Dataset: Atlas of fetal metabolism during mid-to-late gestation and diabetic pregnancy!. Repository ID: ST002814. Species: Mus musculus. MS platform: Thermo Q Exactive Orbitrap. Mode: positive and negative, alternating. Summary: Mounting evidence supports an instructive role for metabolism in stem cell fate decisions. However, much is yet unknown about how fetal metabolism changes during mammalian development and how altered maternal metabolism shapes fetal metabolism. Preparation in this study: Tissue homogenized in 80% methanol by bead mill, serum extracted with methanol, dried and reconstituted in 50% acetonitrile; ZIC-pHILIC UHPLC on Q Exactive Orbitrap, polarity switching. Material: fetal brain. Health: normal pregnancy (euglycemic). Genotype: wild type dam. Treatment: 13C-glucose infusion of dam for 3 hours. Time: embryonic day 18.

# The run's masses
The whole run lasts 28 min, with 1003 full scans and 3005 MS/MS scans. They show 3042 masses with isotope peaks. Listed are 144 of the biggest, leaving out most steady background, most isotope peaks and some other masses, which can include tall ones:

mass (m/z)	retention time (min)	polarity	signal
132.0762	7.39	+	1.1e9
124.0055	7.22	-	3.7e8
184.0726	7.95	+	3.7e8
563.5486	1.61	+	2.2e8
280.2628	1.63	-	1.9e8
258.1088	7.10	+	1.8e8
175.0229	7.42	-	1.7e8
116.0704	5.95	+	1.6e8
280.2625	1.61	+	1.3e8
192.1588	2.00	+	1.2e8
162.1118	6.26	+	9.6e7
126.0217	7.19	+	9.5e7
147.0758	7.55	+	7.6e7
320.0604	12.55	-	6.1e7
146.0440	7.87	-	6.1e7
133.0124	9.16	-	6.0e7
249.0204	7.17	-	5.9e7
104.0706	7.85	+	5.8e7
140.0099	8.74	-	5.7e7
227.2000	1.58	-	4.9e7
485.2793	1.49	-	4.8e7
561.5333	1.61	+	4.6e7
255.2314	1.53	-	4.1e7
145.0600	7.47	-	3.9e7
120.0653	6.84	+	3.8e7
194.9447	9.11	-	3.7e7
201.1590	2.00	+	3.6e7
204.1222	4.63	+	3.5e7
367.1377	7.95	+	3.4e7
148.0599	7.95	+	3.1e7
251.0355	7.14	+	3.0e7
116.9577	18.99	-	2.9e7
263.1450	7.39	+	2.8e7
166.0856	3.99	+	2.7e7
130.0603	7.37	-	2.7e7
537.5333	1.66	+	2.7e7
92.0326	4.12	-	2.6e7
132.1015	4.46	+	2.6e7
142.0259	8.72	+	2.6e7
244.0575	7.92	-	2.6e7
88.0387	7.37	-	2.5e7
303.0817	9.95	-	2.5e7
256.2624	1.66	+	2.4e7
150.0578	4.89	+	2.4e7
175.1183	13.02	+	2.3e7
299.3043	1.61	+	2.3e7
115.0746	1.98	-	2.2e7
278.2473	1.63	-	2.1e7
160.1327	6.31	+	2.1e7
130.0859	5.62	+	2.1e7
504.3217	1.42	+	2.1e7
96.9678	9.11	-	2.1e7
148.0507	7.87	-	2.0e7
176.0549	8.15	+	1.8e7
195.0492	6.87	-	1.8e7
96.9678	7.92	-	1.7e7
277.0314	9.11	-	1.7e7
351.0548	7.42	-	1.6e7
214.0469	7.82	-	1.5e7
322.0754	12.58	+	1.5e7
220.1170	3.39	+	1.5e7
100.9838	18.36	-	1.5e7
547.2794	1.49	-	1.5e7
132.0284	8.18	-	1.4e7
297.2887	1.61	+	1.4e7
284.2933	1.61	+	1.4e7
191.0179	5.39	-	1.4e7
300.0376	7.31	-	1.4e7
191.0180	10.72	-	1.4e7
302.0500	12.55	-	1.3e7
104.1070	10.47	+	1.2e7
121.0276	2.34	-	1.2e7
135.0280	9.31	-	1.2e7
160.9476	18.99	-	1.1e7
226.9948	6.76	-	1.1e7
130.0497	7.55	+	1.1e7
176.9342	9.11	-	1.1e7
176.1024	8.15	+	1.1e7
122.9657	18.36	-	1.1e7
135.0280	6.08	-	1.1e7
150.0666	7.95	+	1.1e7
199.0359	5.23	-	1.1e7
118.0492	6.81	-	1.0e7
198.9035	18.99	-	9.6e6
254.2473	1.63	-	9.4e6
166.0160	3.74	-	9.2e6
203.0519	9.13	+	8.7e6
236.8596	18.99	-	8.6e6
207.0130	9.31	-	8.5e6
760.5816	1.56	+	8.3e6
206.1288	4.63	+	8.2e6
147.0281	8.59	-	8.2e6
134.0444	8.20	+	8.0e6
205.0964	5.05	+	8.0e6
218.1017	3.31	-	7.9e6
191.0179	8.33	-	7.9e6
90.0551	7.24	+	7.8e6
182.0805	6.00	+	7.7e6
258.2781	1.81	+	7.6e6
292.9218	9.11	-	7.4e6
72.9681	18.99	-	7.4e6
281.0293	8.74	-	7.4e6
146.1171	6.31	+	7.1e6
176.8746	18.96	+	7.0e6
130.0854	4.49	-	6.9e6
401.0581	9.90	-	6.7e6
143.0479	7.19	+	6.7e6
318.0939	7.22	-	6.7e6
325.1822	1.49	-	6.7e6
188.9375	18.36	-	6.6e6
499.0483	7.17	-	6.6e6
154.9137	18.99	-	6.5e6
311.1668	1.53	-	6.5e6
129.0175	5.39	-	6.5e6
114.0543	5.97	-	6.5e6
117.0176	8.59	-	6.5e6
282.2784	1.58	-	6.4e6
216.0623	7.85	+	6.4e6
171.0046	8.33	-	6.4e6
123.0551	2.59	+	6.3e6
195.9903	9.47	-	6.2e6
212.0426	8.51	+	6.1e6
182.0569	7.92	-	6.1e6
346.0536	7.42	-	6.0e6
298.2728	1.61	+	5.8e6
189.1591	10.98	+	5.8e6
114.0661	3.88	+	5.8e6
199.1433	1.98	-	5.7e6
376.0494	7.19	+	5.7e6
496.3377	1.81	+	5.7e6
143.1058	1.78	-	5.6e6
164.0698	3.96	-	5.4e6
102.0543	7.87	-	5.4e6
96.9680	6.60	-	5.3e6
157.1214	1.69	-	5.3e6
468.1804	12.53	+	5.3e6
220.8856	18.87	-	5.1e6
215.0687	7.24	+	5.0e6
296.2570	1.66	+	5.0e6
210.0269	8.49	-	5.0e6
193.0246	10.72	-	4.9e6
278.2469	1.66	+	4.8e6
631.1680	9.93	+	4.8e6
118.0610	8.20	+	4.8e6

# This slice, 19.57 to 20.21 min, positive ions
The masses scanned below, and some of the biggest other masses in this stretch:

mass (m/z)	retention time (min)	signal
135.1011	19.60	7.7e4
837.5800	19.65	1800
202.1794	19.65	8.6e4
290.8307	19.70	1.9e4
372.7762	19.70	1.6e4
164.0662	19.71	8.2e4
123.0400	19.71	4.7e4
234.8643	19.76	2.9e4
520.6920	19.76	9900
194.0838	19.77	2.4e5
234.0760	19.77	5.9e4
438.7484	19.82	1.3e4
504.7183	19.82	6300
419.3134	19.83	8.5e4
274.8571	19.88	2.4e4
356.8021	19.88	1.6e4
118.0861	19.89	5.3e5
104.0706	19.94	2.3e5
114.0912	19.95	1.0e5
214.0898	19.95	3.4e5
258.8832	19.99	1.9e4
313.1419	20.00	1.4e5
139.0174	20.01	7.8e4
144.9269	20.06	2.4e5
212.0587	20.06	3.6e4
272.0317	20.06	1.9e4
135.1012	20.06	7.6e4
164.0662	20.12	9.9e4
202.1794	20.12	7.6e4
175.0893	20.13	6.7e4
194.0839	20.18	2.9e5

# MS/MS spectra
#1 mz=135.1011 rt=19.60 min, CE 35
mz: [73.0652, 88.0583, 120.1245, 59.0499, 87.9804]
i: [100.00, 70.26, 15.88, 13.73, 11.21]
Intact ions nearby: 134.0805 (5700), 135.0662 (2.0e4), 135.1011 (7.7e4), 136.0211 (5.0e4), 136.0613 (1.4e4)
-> Tentatively 2-(2-Ethoxyethoxy)ethanol, CCOCCOCCO or a related isomer (C6H14O3, [M+H]+). Confidence 0.52. Class: Organooxygen compounds.
Peak formulas, by exact mass: m/z 59.0499 C3H7O+; m/z 73.0652 C4H9O+
Structure candidates for C6H14O3 [M+H]+, most likely first: 2-(2-Ethoxyethoxy)ethanol, CCOCCOCCO 49%; something else 51%

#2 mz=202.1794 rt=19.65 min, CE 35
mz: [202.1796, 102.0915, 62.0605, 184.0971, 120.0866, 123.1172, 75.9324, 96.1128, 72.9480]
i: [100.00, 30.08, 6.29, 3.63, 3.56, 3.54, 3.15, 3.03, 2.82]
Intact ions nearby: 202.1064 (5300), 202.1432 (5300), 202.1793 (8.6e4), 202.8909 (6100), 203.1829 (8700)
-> [M+H]+ of C11H23NO2, probably 4-Hydroxy-1-(2-hydroxyethyl)-2,2,6,6-tetramethylpiperidine, CC1(C)CC(O)CC(C)(C)N1CCO. Confidence 0.75.
Peak formulas, by exact mass: m/z 62.0605 C2H8NO+; m/z 102.0915 C5H12NO+; m/z 123.1172 C9H15+; m/z 202.1796 C11H24NO2+ (precursor)
Structure candidates for C11H23NO2 [M+H]+, most likely first: 4-Hydroxy-1-(2-hydroxyethyl)-2,2,6,6-tetramethylpiperidine, CC1(C)CC(O)CC(C)(C)N1CCO 75%; 1-(2-hydroxyethyl)-2,2,5,6-tetramethylpiperidin-4-ol, CC1C(O)CC(C)(C)N(CCO)C1C 4%; 1-(2-hydroxyethyl)-2,2,5,5-tetramethylpiperidin-4-ol, CC1(C)CN(CCO)C(C)(C)CC1O 4%; something else 17%

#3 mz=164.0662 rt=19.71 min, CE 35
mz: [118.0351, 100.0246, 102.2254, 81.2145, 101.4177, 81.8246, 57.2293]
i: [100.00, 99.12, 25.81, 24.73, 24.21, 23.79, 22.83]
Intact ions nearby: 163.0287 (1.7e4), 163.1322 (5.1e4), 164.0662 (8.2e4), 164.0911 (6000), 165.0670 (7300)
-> Reads as magnesium adduct ion (MgC6H10N3O+). This scan alone may not settle the call. Confidence 0.86.

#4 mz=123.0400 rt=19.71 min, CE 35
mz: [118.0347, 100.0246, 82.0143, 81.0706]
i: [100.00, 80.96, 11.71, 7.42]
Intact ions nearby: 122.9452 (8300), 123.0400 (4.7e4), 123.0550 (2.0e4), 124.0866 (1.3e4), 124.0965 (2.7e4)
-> Reads as magnesium adduct ion (MgC4H7N2O+). Confidence 0.90.

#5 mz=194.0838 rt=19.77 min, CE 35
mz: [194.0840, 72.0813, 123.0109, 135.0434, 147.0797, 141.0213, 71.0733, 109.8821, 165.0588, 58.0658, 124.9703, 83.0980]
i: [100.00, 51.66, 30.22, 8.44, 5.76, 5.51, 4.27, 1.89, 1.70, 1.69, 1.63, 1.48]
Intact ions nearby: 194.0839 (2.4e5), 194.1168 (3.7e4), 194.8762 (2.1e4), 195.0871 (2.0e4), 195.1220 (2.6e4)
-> Best ion formula, uncertain: C7H16NO3S+. Confidence 0.77.
Peak formulas, by exact mass: m/z 72.0813 C4H10N+; m/z 123.0109 C3H7O3S+; m/z 194.0840 C7H16NO3S+ (precursor)

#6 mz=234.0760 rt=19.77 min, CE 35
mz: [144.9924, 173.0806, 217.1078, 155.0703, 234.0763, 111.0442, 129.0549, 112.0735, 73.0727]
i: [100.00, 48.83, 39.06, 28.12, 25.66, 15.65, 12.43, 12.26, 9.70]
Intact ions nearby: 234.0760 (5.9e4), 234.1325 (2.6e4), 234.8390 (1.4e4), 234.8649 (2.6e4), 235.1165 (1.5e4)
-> [M+Na]+ of C7H17NO4S; best candidate, uncertain: C[N+](C)(CCO)CCCS(=O)(=O)[O-]. Confidence 0.58.
Peak formulas, by exact mass: m/z 111.0442 C6H7O2+; m/z 112.0735 C4H11NNaO+; m/z 129.0549 C6H9O3+; m/z 144.9924 C3H6NaO3S+; m/z 234.0763 C7H17NNaO4S+ (precursor)
Structure candidates for C7H17NO4S [M+Na]+, most likely first: C[N+](C)(CCO)CCCS(=O)(=O)[O-] 58%; something else 42%

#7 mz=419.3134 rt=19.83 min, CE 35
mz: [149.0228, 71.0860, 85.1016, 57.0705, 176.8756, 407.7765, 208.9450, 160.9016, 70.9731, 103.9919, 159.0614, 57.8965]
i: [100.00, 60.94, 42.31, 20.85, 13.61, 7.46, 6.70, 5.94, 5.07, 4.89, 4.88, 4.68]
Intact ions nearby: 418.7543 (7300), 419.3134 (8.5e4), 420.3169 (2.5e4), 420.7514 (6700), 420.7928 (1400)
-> Ion C26H43O4+, likely [M+H]+ of C26H42O4; structure open. Confidence 0.96.
Peak formulas, by exact mass: m/z 57.0705 C4H9+; m/z 71.0860 C5H11+; m/z 85.1016 C6H13+; m/z 149.0228 C8H5O3+

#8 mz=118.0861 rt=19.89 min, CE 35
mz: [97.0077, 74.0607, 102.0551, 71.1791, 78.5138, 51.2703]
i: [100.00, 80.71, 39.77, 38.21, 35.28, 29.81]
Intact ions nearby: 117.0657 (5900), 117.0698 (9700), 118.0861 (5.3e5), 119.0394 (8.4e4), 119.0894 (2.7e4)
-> Composition C5H12NO2+; not identified further. Much of the strong signal is not assigned to this ion.

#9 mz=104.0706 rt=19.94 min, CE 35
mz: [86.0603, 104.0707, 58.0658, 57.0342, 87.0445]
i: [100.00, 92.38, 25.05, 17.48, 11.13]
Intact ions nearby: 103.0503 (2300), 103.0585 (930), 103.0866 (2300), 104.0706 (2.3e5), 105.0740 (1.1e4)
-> [M+H]+ of C4H9NO2; best candidate, uncertain: 3-aminoisobutanoic acid, CC(CN)C(=O)O. Confidence 0.62.
Peak formulas, by exact mass: m/z 57.0342 C3H5O+; m/z 58.0658 C3H8N+; m/z 86.0603 C4H8NO+; m/z 87.0445 C4H7O2+; m/z 104.0707 C4H10NO2+ (precursor)
Structure candidates for C4H9NO2 [M+H]+, most likely first: 3-aminoisobutanoic acid, CC(CN)C(=O)O 62%; something else 38%

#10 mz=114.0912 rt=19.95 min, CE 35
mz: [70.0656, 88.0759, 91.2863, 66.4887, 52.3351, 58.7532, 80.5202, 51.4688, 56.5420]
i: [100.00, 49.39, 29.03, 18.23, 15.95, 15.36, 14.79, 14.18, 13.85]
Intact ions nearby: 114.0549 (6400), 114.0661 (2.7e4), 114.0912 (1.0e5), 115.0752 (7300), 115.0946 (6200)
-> Ion C6H12NO+, likely [M+H]+ of C6H11NO; structure open. Confidence 0.86.
Peak formulas, by exact mass: m/z 70.0656 C4H8N+; m/z 88.0759 C4H10NO+
Structure candidates for C6H13NO2 [M+H-H2O]+, most likely first: 4-(2-Hydroxyethyl)morpholine, OCCN1CCOCC1 16%; something else 84%

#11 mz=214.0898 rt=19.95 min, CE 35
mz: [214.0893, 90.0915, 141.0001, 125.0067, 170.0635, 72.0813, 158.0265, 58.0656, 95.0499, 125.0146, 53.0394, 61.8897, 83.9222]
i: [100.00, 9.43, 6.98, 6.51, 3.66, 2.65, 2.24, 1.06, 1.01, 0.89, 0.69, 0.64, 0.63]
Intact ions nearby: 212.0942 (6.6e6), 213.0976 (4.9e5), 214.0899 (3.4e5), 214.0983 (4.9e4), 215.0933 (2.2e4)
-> Best ion formula, uncertain: C7H18NO4S+. The selected precursor is its M+2 isotope peak.

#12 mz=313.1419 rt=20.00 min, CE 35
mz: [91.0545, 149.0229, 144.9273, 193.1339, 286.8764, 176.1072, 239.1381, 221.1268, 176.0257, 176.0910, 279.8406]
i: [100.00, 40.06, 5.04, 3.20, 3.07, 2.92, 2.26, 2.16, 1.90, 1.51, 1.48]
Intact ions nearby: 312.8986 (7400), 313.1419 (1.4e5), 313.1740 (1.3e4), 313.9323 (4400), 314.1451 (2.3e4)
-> Likely Benzyl butyl phthalate, CCCCOC(=O)c1ccccc1C(=O)OCc1ccccc1 or a close isomer (C19H20O4, [M+H]+). Confidence 0.86.
Peak formulas, by exact mass: m/z 91.0545 C7H7+; m/z 149.0229 C8H5O3+

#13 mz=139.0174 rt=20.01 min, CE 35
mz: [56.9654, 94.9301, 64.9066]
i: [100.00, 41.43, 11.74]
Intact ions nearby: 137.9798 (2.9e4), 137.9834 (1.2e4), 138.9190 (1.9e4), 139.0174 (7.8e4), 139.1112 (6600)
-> Likely inorganic or metal-containing ion. This scan alone may not settle the call. Confidence 0.78.

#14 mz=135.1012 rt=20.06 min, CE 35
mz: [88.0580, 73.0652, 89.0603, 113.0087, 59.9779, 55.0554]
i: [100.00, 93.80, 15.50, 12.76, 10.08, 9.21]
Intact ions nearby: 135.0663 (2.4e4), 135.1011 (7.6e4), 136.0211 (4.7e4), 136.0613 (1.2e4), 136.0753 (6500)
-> Composition C6H15O3+; not identified further. This scan alone may not settle the call.

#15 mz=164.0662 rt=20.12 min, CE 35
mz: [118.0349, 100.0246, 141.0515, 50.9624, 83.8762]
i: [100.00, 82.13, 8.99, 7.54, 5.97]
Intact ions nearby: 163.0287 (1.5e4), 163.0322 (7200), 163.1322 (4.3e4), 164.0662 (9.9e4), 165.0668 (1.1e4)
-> Reads as magnesium adduct ion (MgC6H10N3O+). Confidence 0.87.

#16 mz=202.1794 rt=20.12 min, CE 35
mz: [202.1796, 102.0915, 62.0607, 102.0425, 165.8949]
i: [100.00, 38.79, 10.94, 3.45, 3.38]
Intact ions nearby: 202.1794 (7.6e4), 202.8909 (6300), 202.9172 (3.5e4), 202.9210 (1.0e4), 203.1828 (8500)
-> [M+H]+ of C11H23NO2, probably 4-Hydroxy-1-(2-hydroxyethyl)-2,2,6,6-tetramethylpiperidine, CC1(C)CC(O)CC(C)(C)N1CCO. Confidence 0.77.
Peak formulas, by exact mass: m/z 62.0607 C2H8NO+; m/z 102.0915 C5H12NO+; m/z 202.1796 C11H24NO2+ (precursor)
Structure candidates for C11H23NO2 [M+H]+, most likely first: 4-Hydroxy-1-(2-hydroxyethyl)-2,2,6,6-tetramethylpiperidine, CC1(C)CC(O)CC(C)(C)N1CCO 77%; something else 23%

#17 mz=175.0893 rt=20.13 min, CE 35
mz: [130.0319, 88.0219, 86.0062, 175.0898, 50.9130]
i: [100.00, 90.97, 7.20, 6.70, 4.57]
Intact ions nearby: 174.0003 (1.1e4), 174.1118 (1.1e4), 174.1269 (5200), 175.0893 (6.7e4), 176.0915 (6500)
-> [M+H]+ of C7H14N2OS; best candidate, uncertain: N,N-dimethylmorpholine-4-carbothioamide, CN(C)C(=S)N1CCOCC1. Confidence 0.59.
Peak formulas, by exact mass: m/z 86.0062 C3H4NS+; m/z 88.0219 C3H6NS+; m/z 130.0319 C5H8NOS+; m/z 175.0898 C7H15N2OS+ (precursor)
Structure candidates for C7H14N2OS [M+H]+, most likely first: N,N-dimethylmorpholine-4-carbothioamide, CN(C)C(=S)N1CCOCC1 59%; something else 41%

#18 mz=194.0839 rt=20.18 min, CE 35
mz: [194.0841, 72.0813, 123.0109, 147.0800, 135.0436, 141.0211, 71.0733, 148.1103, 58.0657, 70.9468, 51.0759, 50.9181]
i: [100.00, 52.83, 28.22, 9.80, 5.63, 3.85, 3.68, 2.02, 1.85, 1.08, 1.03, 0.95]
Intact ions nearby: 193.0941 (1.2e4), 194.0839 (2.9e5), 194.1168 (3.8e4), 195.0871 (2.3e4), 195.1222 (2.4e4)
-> Best ion formula, uncertain: C7H16NO3S+. Confidence 0.77.
Peak formulas, by exact mass: m/z 72.0813 C4H10N+; m/z 123.0109 C3H7O3S+; m/z 194.0841 C7H16NO3S+ (precursor)

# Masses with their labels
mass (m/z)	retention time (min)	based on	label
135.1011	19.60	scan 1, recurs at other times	tentatively 2-(2-Ethoxyethoxy)ethanol or an isomer, C6H14O3 [M+H]+, usually a lab contaminant (perhaps background, or a peak's tail)
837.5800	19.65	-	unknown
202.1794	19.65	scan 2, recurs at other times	likely 4-Hydroxy-1-(2-hydroxyethyl)-2,2,6,6-tetramethylpiperidine, C11H23NO2 [M+H]+, usually a lab contaminant (perhaps background, or a peak's tail)
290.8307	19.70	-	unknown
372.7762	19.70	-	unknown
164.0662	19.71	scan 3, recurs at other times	probably a magnesium adduct ion (perhaps background, or a peak's tail)
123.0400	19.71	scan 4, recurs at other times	probably a magnesium adduct ion (perhaps background, or a peak's tail)
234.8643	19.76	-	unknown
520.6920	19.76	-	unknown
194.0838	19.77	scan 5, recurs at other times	tentatively C7H16NO3S+ (perhaps background, or a peak's tail)
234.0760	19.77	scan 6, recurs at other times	tentatively C[N+](C)(CCO)CCCS(=O)(=O)[O-], C7H17NO4S [M+Na]+, usually a lab contaminant (perhaps background, or a peak's tail)
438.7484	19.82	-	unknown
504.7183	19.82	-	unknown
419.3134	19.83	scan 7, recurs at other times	probably C26H42O4 [M+H]+ (perhaps background, or a peak's tail)
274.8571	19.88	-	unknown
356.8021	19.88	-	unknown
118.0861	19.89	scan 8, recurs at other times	probably C5H12NO2+ (the spectrum may be mixed) (perhaps background, or a peak's tail)
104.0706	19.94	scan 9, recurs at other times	tentatively 3-aminoisobutanoic acid, C4H9NO2 [M+H]+ (perhaps background, or a peak's tail)
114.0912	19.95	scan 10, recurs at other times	probably C6H11NO [M+H]+ (perhaps background, or a peak's tail)
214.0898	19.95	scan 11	perhaps an isotope peak of C7H18NO4S+
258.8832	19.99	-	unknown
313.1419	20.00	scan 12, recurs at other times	likely Benzyl butyl phthalate or an isomer, C19H20O4 [M+H]+, usually a lab contaminant (perhaps background, or a peak's tail)
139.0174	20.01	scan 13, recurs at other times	probably an inorganic or metal-containing ion (perhaps background, or a peak's tail)
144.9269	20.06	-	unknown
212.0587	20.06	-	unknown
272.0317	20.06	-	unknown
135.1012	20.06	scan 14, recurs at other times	probably C6H15O3+ (perhaps background, or a peak's tail)
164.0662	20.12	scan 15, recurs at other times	probably a magnesium adduct ion (perhaps background, or a peak's tail)
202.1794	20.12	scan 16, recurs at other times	likely 4-Hydroxy-1-(2-hydroxyethyl)-2,2,6,6-tetramethylpiperidine, C11H23NO2 [M+H]+, usually a lab contaminant (perhaps background, or a peak's tail)
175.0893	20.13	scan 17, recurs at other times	tentatively N,N-dimethylmorpholine-4-carbothioamide, C7H14N2OS [M+H]+ (perhaps background, or a peak's tail)
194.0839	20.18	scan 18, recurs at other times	tentatively C7H16NO3S+ (perhaps background, or a peak's tail)